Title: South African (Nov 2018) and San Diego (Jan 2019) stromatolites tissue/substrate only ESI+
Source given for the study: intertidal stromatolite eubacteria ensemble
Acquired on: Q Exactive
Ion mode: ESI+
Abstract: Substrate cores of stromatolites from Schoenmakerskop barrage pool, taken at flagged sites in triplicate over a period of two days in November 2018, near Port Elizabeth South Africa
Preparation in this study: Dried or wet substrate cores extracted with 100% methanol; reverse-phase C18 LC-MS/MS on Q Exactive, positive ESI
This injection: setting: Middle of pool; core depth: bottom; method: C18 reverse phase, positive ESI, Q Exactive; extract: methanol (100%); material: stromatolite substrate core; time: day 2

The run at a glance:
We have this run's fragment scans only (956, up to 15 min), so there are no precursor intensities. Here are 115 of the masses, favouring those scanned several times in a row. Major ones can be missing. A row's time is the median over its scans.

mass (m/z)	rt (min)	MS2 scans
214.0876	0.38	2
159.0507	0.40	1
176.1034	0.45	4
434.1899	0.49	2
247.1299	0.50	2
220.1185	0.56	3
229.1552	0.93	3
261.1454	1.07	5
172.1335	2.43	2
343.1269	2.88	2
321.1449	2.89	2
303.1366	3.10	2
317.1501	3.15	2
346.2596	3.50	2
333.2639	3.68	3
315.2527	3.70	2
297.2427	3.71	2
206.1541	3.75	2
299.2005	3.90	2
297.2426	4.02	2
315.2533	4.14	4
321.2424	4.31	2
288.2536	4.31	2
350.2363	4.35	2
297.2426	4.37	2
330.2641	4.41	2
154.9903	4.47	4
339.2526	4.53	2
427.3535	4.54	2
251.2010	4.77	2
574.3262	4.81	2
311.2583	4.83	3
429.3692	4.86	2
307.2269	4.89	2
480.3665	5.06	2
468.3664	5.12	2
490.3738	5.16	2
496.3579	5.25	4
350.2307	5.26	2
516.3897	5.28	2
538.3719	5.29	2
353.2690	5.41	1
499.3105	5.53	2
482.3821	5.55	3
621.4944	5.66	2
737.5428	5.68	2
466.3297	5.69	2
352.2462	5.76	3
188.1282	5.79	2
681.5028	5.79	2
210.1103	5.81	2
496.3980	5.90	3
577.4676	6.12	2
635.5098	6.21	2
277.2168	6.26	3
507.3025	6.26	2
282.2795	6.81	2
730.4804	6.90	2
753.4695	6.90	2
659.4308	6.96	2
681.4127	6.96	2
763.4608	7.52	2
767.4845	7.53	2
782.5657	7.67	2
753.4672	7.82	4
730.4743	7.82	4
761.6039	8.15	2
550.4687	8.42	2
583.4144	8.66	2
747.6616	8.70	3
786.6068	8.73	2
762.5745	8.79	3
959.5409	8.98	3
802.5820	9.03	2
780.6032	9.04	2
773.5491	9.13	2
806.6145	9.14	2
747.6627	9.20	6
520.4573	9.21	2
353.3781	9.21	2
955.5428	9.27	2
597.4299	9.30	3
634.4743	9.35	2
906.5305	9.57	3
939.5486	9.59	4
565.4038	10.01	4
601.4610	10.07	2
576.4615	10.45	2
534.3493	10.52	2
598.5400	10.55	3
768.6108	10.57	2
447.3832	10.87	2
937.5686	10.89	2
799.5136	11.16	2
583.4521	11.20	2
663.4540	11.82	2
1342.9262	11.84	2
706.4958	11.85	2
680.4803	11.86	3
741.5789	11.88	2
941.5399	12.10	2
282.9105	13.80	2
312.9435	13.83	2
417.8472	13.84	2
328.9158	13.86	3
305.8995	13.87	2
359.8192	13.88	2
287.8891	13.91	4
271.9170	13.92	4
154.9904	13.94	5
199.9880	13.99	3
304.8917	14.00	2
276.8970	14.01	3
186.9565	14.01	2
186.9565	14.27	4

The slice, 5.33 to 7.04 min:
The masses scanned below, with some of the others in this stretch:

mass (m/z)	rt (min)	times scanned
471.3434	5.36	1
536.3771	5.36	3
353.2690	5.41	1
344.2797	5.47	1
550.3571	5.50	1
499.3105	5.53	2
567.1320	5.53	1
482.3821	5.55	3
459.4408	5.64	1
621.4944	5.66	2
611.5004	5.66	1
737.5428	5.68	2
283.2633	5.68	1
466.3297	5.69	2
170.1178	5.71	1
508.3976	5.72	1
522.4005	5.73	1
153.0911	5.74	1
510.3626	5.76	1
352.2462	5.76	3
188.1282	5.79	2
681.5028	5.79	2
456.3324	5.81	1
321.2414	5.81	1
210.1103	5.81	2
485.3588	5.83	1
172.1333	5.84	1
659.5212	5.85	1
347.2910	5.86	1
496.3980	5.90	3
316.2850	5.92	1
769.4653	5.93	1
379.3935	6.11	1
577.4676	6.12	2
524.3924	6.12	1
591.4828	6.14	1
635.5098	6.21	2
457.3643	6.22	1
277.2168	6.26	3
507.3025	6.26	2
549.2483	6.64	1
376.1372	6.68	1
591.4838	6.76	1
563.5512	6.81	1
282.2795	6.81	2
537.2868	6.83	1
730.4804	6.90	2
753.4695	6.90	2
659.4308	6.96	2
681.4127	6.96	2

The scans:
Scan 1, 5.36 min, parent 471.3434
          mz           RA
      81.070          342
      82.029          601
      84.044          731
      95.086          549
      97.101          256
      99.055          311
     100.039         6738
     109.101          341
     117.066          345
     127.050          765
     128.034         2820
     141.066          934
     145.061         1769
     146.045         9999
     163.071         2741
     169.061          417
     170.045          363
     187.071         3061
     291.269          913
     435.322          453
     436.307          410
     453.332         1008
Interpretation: Likely formula C25H46N2O6 ([M+H]+, ion C25H47N2O6+). Estimated probability 0.88. Class: Carboxylic acids and derivatives.
Peak formulas, by exact mass: m/z 453.332 C25H45N2O5+ (loss of H2O); m/z 436.307 C25H42NO5+ (loss of H2O + NH3); m/z 435.322 C25H43N2O4+ (loss of 2 H2O); m/z 291.269 C20H35O+; m/z 187.071 C7H11N2O4+; m/z 169.061 C7H9N2O3+; m/z 163.071 C5H11N2O4+; m/z 146.045 C5H8NO4+; m/z 145.061 C5H9N2O3+; m/z 141.066 C6H9N2O2+; m/z 128.034 C5H6NO3+; m/z 127.050 C5H7N2O2+; m/z 100.039 C4H6NO2+; m/z 95.086 C7H11+; m/z 84.044 C4H6NO+; m/z 82.029 C4H4NO+

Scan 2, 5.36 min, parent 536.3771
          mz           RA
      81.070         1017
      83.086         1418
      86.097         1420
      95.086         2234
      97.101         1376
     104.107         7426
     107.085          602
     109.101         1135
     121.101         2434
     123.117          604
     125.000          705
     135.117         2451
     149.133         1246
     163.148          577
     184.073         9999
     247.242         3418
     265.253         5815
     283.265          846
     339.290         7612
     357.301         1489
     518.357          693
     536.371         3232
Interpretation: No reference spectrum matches. Tentative formulas, best first: C31H54NO4S+, score 0.58. The first would be C31H53NO4S as [M+H]+. Assuming C31H54NO4S+: peaks explained: 357.301 C21H41O4+, 339.290 C21H39O3+, 265.253 C18H33O+, 247.242 C18H31+, 163.148 C12H19+, 149.133 C11H17+, 135.117 C10H15+, 123.117 C9H15+, 121.101 C9H13+, 109.101 C8H13+, 107.085 C8H11+, 104.107 C5H14NO+, 97.101 C7H13+, 95.086 C7H11+, 86.097 C5H12N+, 83.086 C6H11+, 81.070 C6H9+.

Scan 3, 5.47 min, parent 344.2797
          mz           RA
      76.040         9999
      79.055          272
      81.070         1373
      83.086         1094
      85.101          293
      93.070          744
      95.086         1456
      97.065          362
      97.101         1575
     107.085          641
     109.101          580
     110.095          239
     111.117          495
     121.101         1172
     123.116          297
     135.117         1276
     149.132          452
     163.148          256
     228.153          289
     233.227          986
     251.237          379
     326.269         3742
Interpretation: The ion is C19H38NO4+. Estimated probability 1.00. Class: Carboxylic acids and derivatives.
Peak formulas, by exact mass: m/z 326.269 C19H36NO3+ (loss of H2O); m/z 233.227 C17H29+; m/z 149.132 C11H17+; m/z 135.117 C10H15+; m/z 121.101 C9H13+; m/z 111.117 C8H15+; m/z 109.101 C8H13+; m/z 107.085 C8H11+; m/z 97.101 C7H13+; m/z 95.086 C7H11+; m/z 93.070 C7H9+; m/z 83.086 C6H11+; m/z 81.070 C6H9+; m/z 76.040 C2H6NO2+

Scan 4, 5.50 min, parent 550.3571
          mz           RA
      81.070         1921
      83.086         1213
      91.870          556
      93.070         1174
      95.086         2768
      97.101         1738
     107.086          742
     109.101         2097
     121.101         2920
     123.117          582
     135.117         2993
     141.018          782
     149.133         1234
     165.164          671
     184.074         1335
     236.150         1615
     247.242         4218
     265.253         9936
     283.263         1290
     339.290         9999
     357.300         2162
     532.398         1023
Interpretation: Likely formula C27H48O10 ([M+NH4]+, ion C27H52NO10+). This scan alone may not settle the call. Estimated probability 0.76.
Peak formulas, by exact mass: m/z 357.300 C21H41O4+; m/z 339.290 C21H39O3+; m/z 283.263 C18H35O2+; m/z 265.253 C18H33O+; m/z 247.242 C18H31+; m/z 236.150 C10H22NO5+; m/z 165.164 C12H21+; m/z 149.133 C11H17+; m/z 141.018 C6H5O4+; m/z 135.117 C10H15+; m/z 123.117 C9H15+; m/z 121.101 C9H13+; m/z 109.101 C8H13+; m/z 107.086 C8H11+; m/z 97.101 C7H13+; m/z 95.086 C7H11+; m/z 93.070 C7H9+; m/z 83.086 C6H11+; m/z 81.070 C6H9+

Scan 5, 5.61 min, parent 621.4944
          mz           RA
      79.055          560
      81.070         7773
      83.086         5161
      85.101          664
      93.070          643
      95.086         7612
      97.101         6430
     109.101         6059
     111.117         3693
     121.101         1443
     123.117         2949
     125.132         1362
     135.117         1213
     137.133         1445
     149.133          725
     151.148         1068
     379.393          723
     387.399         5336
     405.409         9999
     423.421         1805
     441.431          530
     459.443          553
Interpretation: The ion is C34H69O9+. Estimated probability 0.99.
Peak formulas, by exact mass: m/z 459.443 C28H59O4+; m/z 441.431 C28H57O3+; m/z 423.421 C28H55O2+; m/z 379.393 C26H51O+; m/z 151.148 C11H19+; m/z 149.133 C11H17+; m/z 137.133 C10H17+; m/z 135.117 C10H15+; m/z 125.132 C9H17+; m/z 123.117 C9H15+; m/z 121.101 C9H13+; m/z 111.117 C8H15+; m/z 109.101 C8H13+; m/z 97.101 C7H13+; m/z 95.086 C7H11+; m/z 93.070 C7H9+; m/z 85.101 C6H13+; m/z 83.086 C6H11+; m/z 81.070 C6H9+; m/z 79.055 C6H7+

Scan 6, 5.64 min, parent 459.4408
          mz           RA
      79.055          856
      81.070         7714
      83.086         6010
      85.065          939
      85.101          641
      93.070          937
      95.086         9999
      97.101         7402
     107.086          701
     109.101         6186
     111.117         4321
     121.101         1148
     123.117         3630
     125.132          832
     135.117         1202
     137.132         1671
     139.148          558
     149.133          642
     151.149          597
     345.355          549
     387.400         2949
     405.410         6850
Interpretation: Tentatively octacosane-1,3,25,27-tetrol, CC(O)CC(O)CCCCCCCCCCCCCCCCCCCCCC(O)CCO or a related isomer (C28H58O4, [M+H]+). Estimated probability 0.51. Class: Fatty Acyls.
Peak formulas, by exact mass: m/z 405.410 C28H53O+ (loss of 3 H2O); m/z 387.400 C28H51+; m/z 151.149 C11H19+; m/z 149.133 C11H17+; m/z 139.148 C10H19+; m/z 137.132 C10H17+; m/z 135.117 C10H15+; m/z 125.132 C9H17+; m/z 123.117 C9H15+; m/z 121.101 C9H13+; m/z 111.117 C8H15+; m/z 109.101 C8H13+; m/z 107.086 C8H11+; m/z 97.101 C7H13+; m/z 95.086 C7H11+; m/z 93.070 C7H9+; m/z 85.101 C6H13+; m/z 85.065 C5H9O+; m/z 83.086 C6H11+; m/z 81.070 C6H9+; m/z 79.055 C6H7+
Possible structures for C28H58O4 [M+H]+ (probability): 26% octacosane-1,3,25,27-tetrol, CC(O)CC(O)CCCCCCCCCCCCCCCCCCCCCC(O)CCO; 3% OCCCC(O)CCCCCCCCCCCCCCCCCCCCCC(O)CCO (in silico); 71% not listed

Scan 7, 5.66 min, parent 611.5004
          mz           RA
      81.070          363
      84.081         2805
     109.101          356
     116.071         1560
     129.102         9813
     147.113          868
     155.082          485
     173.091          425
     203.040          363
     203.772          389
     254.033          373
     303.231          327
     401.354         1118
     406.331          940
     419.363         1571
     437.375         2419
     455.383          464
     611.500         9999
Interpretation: Tentative composition C35H67N2O6+. Estimated probability 0.66.
Peak formulas, by exact mass: m/z 611.500 C35H67N2O6+ (precursor); m/z 455.383 C26H51N2O4+; m/z 437.375 C26H49N2O3+; m/z 419.363 C26H47N2O2+; m/z 406.331 C25H44NO3+; m/z 173.091 C7H13N2O3+; m/z 155.082 C7H11N2O2+; m/z 147.113 C6H15N2O2+; m/z 129.102 C6H13N2O+; m/z 116.071 C5H10NO2+; m/z 84.081 C5H10N+

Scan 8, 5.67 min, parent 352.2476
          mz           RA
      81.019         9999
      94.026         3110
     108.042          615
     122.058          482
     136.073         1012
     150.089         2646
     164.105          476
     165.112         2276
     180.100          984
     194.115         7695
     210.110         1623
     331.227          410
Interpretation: Likely formula C18H35NO4 ([M+Na]+, ion C18H35NNaO4+). Estimated probability 0.78.
Peak formulas, by exact mass: m/z 210.110 C9H17NNaO3+; m/z 194.115 C9H17NNaO2+; m/z 180.100 C8H15NNaO2+; m/z 165.112 C7H17O4+; m/z 164.105 C8H15NNaO+; m/z 150.089 C7H13NNaO+; m/z 136.073 C6H11NNaO+; m/z 122.058 C5H9NNaO+; m/z 108.042 C4H7NNaO+; m/z 94.026 C3H5NNaO+
Possible structures for C18H35NO4 [M+Na]+ (probability): 19% CCCCCCCCC1OOC(CCCCCCCC(N)=O)O1 (in silico); 81% not listed

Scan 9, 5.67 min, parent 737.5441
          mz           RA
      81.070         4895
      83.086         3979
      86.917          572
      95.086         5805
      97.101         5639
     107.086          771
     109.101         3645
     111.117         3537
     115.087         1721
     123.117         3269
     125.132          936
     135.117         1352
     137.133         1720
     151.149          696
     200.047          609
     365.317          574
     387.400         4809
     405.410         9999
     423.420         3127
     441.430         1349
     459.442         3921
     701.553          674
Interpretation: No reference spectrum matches. Tentative formulas, best first: C38H78N2O9P+, score 0.19. By mass alone: 137.133 C10H17+, 135.117 C10H15+, 125.132 C9H17+, 123.117 C9H15+, 115.087 C5H11N2O+, 111.117 C8H15+, 109.101 C8H13+, 107.086 C8H11+, 97.101 C7H13+, 95.086 C7H11+, 83.086 C6H11+, 81.070 C6H9+.

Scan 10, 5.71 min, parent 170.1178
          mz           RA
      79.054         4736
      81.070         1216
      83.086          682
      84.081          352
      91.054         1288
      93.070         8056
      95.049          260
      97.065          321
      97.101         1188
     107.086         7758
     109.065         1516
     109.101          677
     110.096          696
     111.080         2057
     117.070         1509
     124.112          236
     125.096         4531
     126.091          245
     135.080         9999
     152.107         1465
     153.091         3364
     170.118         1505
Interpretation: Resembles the [M+H]+ spectrum of a known compound (NCC1(CC(=O)O)CC2CCCC21, m/z 184.1332); the precursor differs by -CH2. Formula C9H15NO2, [M+H]+. Treat the relationship as a lead only.
Peak formulas, by exact mass: m/z 170.118 C9H16NO2+ (precursor); m/z 153.091 C9H13O2+ (loss of NH3); m/z 152.107 C9H14NO+ (loss of H2O); m/z 135.080 C9H11O+ (loss of H2O + NH3); m/z 125.096 C8H13O+ (loss of CH3NO); m/z 124.112 C8H14N+ (loss of CH2O2); m/z 117.070 C9H9+ (loss of 2 H2O + NH3); m/z 111.080 C7H11O+ (loss of C2H5NO); m/z 110.096 C7H12N+ (loss of C2H4O2); m/z 107.086 C8H11+ (loss of CH5NO2); m/z 95.049 C6H7O+ (loss of C3H9NO); m/z 93.070 C7H9+ (loss of C2H7NO2); m/z 91.054 C7H7+; m/z 81.070 C6H9+ (loss of C3H7NO2); m/z 79.054 C6H7+ (loss of C3H9NO2)

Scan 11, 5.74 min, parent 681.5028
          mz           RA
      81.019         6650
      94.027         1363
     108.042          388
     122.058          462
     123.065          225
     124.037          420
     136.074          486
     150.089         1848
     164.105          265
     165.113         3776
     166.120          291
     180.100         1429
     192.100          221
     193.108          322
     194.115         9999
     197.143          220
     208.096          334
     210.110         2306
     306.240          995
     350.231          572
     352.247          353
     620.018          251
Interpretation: Elutes with scan 8, and together they fit one molecule, C18H35NO4, as [M+Na]+ there and [2M+Na]+ here. That would make the ion C36H70N2NaO8+.
Peak formulas, by exact mass: m/z 350.231 C18H33NNaO4+; m/z 306.240 C17H33NNaO2+; m/z 210.110 C9H17NNaO3+; m/z 194.115 C9H17NNaO2+; m/z 180.100 C8H15NNaO2+; m/z 165.113 C7H17O4+; m/z 150.089 C7H13NNaO+; m/z 136.074 C6H11NNaO+; m/z 124.037 C4H7NNaO2+; m/z 122.058 C5H9NNaO+; m/z 94.027 C3H5NNaO+

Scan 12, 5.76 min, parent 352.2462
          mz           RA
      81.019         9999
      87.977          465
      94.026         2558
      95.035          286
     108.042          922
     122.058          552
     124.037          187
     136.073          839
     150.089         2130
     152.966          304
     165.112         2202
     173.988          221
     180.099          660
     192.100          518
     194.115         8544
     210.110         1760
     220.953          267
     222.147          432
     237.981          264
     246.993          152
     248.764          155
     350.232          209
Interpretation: Likely formula C18H35NO4 ([M+Na]+, ion C18H35NNaO4+). Estimated probability 0.78.
Peak formulas, by exact mass: m/z 222.147 C11H21NNaO2+; m/z 210.110 C9H17NNaO3+; m/z 194.115 C9H17NNaO2+; m/z 192.100 C9H15NNaO2+; m/z 180.099 C8H15NNaO2+; m/z 165.112 C7H17O4+; m/z 150.089 C7H13NNaO+; m/z 136.073 C6H11NNaO+; m/z 122.058 C5H9NNaO+; m/z 108.042 C4H7NNaO+; m/z 94.026 C3H5NNaO+
Possible structures for C18H35NO4 [M+Na]+ (probability): 19% CCCCCCCCC1OOC(CCCCCCCC(N)=O)O1 (in silico); 81% not listed

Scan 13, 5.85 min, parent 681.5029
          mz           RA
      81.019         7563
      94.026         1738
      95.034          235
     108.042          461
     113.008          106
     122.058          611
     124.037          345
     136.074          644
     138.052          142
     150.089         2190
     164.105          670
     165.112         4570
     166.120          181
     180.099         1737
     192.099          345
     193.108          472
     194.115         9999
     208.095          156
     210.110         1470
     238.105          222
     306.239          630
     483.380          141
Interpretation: Appears at about the same time as scan 8, and together they fit one molecule, C18H35NO4, as [M+Na]+ there and [2M+Na]+ here. That would make the ion C36H70N2NaO8+.
Peak formulas, by exact mass: m/z 210.110 C9H17NNaO3+; m/z 194.115 C9H17NNaO2+; m/z 193.108 C8H17O5+; m/z 180.099 C8H15NNaO2+; m/z 165.112 C7H17O4+; m/z 164.105 C8H15NNaO+; m/z 150.089 C7H13NNaO+; m/z 136.074 C6H11NNaO+; m/z 122.058 C5H9NNaO+; m/z 108.042 C4H7NNaO+; m/z 94.026 C3H5NNaO+

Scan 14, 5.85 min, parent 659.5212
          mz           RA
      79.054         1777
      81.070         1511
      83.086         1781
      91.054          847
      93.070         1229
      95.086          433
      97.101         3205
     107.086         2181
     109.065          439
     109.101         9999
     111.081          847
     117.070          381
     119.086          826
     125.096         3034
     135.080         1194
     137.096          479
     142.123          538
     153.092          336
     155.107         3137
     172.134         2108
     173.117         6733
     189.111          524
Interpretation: Likely formula C18H35NO4 ([2M+H]+, ion C36H71N2O8+). This ion alone may not settle the call. Estimated probability 0.70.
Peak formulas, by exact mass: m/z 173.117 C9H17O3+; m/z 172.134 C9H18NO2+; m/z 155.107 C9H15O2+; m/z 142.123 C8H16NO+; m/z 137.096 C9H13O+; m/z 135.080 C9H11O+; m/z 125.096 C8H13O+; m/z 119.086 C9H11+; m/z 111.081 C7H11O+; m/z 109.101 C8H13+; m/z 109.065 C7H9O+; m/z 107.086 C8H11+; m/z 97.101 C7H13+; m/z 95.086 C7H11+; m/z 93.070 C7H9+; m/z 91.054 C7H7+; m/z 83.086 C6H11+; m/z 81.070 C6H9+; m/z 79.054 C6H7+

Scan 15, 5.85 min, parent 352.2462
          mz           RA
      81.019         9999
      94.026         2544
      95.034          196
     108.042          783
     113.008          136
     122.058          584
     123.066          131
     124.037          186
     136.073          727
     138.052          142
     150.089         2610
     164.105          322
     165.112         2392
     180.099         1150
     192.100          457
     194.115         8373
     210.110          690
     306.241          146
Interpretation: Likely formula C18H35NO4 ([M+Na]+, ion C18H35NNaO4+). Estimated probability 0.78.
Peak formulas, by exact mass: m/z 210.110 C9H17NNaO3+; m/z 194.115 C9H17NNaO2+; m/z 192.100 C9H15NNaO2+; m/z 180.099 C8H15NNaO2+; m/z 165.112 C7H17O4+; m/z 150.089 C7H13NNaO+; m/z 136.073 C6H11NNaO+; m/z 122.058 C5H9NNaO+; m/z 108.042 C4H7NNaO+; m/z 94.026 C3H5NNaO+
Possible structures for C18H35NO4 [M+Na]+ (probability): 19% CCCCCCCCC1OOC(CCCCCCCC(N)=O)O1 (in silico); 81% not listed

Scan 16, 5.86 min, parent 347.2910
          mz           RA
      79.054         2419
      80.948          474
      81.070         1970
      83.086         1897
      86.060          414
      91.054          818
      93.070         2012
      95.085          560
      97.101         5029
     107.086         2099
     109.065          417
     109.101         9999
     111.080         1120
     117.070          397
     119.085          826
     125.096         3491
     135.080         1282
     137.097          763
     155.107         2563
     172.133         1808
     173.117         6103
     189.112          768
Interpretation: Comes out with scan 14, and together they fit one molecule, C18H35NO4, as [2M+H]+ there and [M+NH4]+ here. So this ion is probably C18H39N2O4+.
Peak formulas, by exact mass: m/z 189.112 C9H17O4+; m/z 173.117 C9H17O3+; m/z 172.133 C9H18NO2+; m/z 155.107 C9H15O2+; m/z 137.097 C9H13O+; m/z 135.080 C9H11O+; m/z 125.096 C8H13O+; m/z 119.085 C9H11+; m/z 111.080 C7H11O+; m/z 109.101 C8H13+; m/z 109.065 C7H9O+; m/z 107.086 C8H11+; m/z 97.101 C7H13+; m/z 95.085 C7H11+; m/z 93.070 C7H9+; m/z 91.054 C7H7+; m/z 86.060 C4H8NO+; m/z 83.086 C6H11+; m/z 81.070 C6H9+; m/z 79.054 C6H7+

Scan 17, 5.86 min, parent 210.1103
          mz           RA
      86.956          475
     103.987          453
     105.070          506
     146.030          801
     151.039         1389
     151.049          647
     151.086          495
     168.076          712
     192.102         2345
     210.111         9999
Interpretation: The ion is C9H17NNaO3+. This ion alone may not settle the call.

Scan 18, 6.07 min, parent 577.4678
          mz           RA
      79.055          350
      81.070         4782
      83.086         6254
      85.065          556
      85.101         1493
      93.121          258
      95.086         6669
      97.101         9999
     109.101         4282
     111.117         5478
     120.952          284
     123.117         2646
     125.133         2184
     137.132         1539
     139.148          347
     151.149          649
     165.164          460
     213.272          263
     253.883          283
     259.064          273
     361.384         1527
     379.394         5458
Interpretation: [M+H]+ of C32H64O8; probably CC(O)CCCCCCCCCCCCCCCCCCCCCC(O)CCOC1OC(CO)C(O)C(O)C1O or a near isomer. Estimated probability 0.77. Class: Fatty Acyls.
Peak formulas, by exact mass: m/z 379.394 C26H51O+; m/z 165.164 C12H21+; m/z 151.149 C11H19+; m/z 137.132 C10H17+; m/z 125.133 C9H17+; m/z 123.117 C9H15+; m/z 111.117 C8H15+; m/z 109.101 C8H13+; m/z 97.101 C7H13+; m/z 95.086 C7H11+; m/z 85.101 C6H13+; m/z 85.065 C5H9O+; m/z 83.086 C6H11+; m/z 81.070 C6H9+

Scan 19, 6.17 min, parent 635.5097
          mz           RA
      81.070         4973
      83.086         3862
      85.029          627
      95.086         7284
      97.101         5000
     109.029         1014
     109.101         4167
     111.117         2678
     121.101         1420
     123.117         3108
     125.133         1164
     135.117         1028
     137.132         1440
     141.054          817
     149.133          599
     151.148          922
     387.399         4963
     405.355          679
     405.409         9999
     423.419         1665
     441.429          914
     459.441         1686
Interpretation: Tentative composition C35H71O9+. Estimated probability 0.78.
Peak formulas, by exact mass: m/z 459.441 C28H59O4+; m/z 441.429 C28H57O3+; m/z 423.419 C28H55O2+; m/z 151.148 C11H19+; m/z 149.133 C11H17+; m/z 141.054 C7H9O3+; m/z 137.132 C10H17+; m/z 135.117 C10H15+; m/z 125.133 C9H17+; m/z 123.117 C9H15+; m/z 121.101 C9H13+; m/z 111.117 C8H15+; m/z 109.101 C8H13+; m/z 109.029 C6H5O2+; m/z 97.101 C7H13+; m/z 95.086 C7H11+; m/z 85.029 C4H5O2+; m/z 83.086 C6H11+; m/z 81.070 C6H9+

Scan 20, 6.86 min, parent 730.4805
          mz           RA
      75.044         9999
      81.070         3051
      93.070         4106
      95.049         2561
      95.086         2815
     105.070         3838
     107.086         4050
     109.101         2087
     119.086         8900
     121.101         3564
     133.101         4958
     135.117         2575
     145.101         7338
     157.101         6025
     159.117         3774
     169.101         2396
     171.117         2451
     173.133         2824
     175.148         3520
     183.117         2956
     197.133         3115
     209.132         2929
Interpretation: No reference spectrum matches. Tentative formulas, best first: C42H69NO7P+, score 0.43. By mass alone: 173.133 C13H17+, 171.117 C13H15+, 169.101 C13H13+, 159.117 C12H15+, 157.101 C12H13+, 145.101 C11H13+, 135.117 C10H15+, 133.101 C10H13+, 121.101 C9H13+, 119.086 C9H11+, 109.101 C8H13+, 107.086 C8H11+, 105.070 C8H9+, 95.086 C7H11+, 95.049 C6H7O+, 93.070 C7H9+, 81.070 C6H9+, 75.044 C3H7O2+.

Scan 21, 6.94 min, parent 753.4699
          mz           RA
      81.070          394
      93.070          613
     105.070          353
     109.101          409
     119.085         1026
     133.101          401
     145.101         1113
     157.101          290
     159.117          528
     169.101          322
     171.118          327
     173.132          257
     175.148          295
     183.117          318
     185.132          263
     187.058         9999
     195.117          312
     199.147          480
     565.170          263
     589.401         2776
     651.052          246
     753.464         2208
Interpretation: Likely formula C46H66O7 ([M+Na]+, ion C46H66NaO7+). Estimated probability 0.71. Class: Prenol lipids.
Peak formulas, by exact mass: m/z 753.464 C46H66NaO7+ (precursor); m/z 589.401 C40H54NaO2+; m/z 187.058 C6H12NaO5+; m/z 159.117 C12H15+; m/z 145.101 C11H13+; m/z 133.101 C10H13+; m/z 119.085 C9H11+; m/z 109.101 C8H13+; m/z 93.070 C7H9+
Possible structures for C46H66O7 [M+Na]+ (probability): 15% Myxoxanthophyll, CC(C=CC=C(C)C=CC=C(C)C=CC(OC1OC(C)C(O)C(O)C1O)C(C)(C)O)=CC=CC=C(C)C=CC=C(C)C=CC1=C(C)CC(O)CC1(C)C; 85% not listed

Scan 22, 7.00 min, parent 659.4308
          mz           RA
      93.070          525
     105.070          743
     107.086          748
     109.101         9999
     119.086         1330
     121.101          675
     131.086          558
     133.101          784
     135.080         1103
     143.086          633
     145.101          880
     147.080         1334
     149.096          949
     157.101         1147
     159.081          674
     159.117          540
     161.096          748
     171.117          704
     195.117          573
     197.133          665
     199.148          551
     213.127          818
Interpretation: Level 2: Fucoxanthin | C42H58O6 | [M+H]+ | CC(=O)OC1CC(C)(C)C(=C=CC(C)=CC=CC(C)=CC=CC=C(C)C=CC=C(C)C(=O)CC23OC2(C)CC(O)CC3(C)C)C(C)(O)C1 A positional isomer or stereoisomer could give the same spectrum. Compound class: Prenol lipids.
Peak formulas, by exact mass: m/z 213.127 C15H17O+; m/z 199.148 C15H19+; m/z 197.133 C15H17+; m/z 195.117 C15H15+; m/z 171.117 C13H15+; m/z 161.096 C11H13O+; m/z 159.117 C12H15+; m/z 159.081 C11H11O+; m/z 157.101 C12H13+; m/z 149.096 C10H13O+; m/z 147.080 C10H11O+; m/z 145.101 C11H13+; m/z 143.086 C11H11+; m/z 135.080 C9H11O+; m/z 133.101 C10H13+; m/z 131.086 C10H11+; m/z 121.101 C9H13+; m/z 119.086 C9H11+; m/z 109.101 C8H13+; m/z 107.086 C8H11+; m/z 105.070 C8H9+; m/z 93.070 C7H9+

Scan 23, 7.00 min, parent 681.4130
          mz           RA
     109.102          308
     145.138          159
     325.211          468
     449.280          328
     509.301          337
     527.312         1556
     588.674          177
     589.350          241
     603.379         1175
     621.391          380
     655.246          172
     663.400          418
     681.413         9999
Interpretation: Appears at about the same time as scan 22, and together they fit one molecule, C42H58O6, as [M+H]+ there and [M+Na]+ here. Tentatively Fucoxanthin, CC(=O)OC1CC(C)(C)C(=C=CC(C)=CC=CC(C)=CC=CC=C(C)C=CC=C(C)C(=O)CC23OC2(C)CC(O)CC3(C)C)C(C)(O)C1 (C42H58O6, [M+Na]+). Estimated probability 0.65. Class: Prenol lipids.
Peak formulas, by exact mass: m/z 681.413 C42H58NaO6+ (precursor); m/z 663.400 C42H56NaO5+ (loss of H2O); m/z 621.391 C40H54NaO4+ (loss of C2H4O2); m/z 589.350 C35H50NaO6+ (loss of C7H8); m/z 527.312 C33H44NaO4+; m/z 449.280 C31H38NaO+; m/z 109.102 C8H13+
Possible structures for C42H58O6 [M+Na]+ (probability): 65% Fucoxanthin, CC(=O)OC1CC(C)(C)C(=C=CC(C)=CC=CC(C)=CC=CC=C(C)C=CC=C(C)C(=O)CC23OC2(C)CC(O)CC3(C)C)C(C)(O)C1; 35% not listed

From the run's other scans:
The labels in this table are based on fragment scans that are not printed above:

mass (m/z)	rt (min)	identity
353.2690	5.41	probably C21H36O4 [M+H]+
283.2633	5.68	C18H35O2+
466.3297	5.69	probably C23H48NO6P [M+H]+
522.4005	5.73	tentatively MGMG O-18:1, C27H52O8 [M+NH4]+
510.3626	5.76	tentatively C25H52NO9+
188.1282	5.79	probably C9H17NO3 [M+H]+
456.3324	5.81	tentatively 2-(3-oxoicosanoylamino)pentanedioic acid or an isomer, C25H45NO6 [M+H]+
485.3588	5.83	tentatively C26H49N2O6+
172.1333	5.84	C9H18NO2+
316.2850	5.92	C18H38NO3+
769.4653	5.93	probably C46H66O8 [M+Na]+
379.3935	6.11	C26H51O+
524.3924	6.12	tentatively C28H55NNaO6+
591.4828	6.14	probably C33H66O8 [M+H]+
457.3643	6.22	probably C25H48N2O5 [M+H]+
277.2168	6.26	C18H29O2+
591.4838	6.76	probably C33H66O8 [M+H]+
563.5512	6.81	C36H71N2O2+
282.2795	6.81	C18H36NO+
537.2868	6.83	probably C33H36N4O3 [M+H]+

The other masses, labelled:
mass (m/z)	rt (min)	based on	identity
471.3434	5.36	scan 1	probably C25H46N2O6 [M+H]+
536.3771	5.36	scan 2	not assigned
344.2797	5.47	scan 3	C19H38NO4+
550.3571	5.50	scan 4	probably C27H48O10 [M+NH4]+
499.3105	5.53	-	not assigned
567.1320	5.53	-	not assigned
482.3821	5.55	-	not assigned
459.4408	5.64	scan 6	tentatively octacosane-1,3,25,27-tetrol or an isomer, C28H58O4 [M+H]+
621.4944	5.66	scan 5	C34H69O9+
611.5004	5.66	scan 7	tentatively C35H67N2O6+
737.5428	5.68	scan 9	not assigned
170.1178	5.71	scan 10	probably C9H15NO2 [M+H]+
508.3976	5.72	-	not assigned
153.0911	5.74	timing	probably [M+H-NH3]+ of the molecule that gives 170.1178 (C9H15NO2)
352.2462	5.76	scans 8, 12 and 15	probably C18H35NO4 [M+Na]+
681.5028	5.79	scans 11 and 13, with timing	probably [2M+Na]+ of the molecule that gives 352.2462 (C18H35NO4)
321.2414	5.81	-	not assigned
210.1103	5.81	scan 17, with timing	probably [M+Na]+ of the molecule that gives 188.1282 (C9H17NO3)
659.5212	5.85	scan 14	probably C18H35NO4 [2M+H]+
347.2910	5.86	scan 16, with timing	probably [M+NH4]+ of the molecule that gives 659.5212 (C18H35NO4)
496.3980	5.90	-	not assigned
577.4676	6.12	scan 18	likely CC(O)CCCCCCCCCCCCCCCCCCCCCC(O)CCOC1OC(CO)C(O)C(O)C1O or an isomer, C32H64O8 [M+H]+
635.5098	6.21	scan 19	tentatively C35H71O9+
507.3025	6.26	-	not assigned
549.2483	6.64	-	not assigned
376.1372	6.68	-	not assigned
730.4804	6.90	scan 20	not assigned
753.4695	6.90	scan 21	probably C46H66O7 [M+Na]+
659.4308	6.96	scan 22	putatively Fucoxanthin, C42H58O6 [M+H]+
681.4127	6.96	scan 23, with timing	probably [M+Na]+ of the molecule that gives 659.4308 (putatively Fucoxanthin)

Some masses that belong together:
- At 5.71 min, 2 masses probably come from one molecule, C9H15NO2: 170.1178 [M+H]+ and 153.0911 [M+H-NH3]+.
- At 5.76 min, 2 masses probably come from one molecule, C18H35NO4: 352.2462 [M+Na]+ and 681.5028 [2M+Na]+.
- At 5.79 min, 2 masses probably come from one molecule, C9H17NO3: 188.1282 [M+H]+ and 210.1103 [M+Na]+.
- At 5.85 min, 2 masses probably come from one molecule, C18H35NO4: 659.5212 [2M+H]+ and 347.2910 [M+NH4]+.
- At 6.96 min, 2 masses probably come from one molecule, putatively Fucoxanthin (C42H58O6): 659.4308 [M+H]+ and 681.4127 [M+Na]+.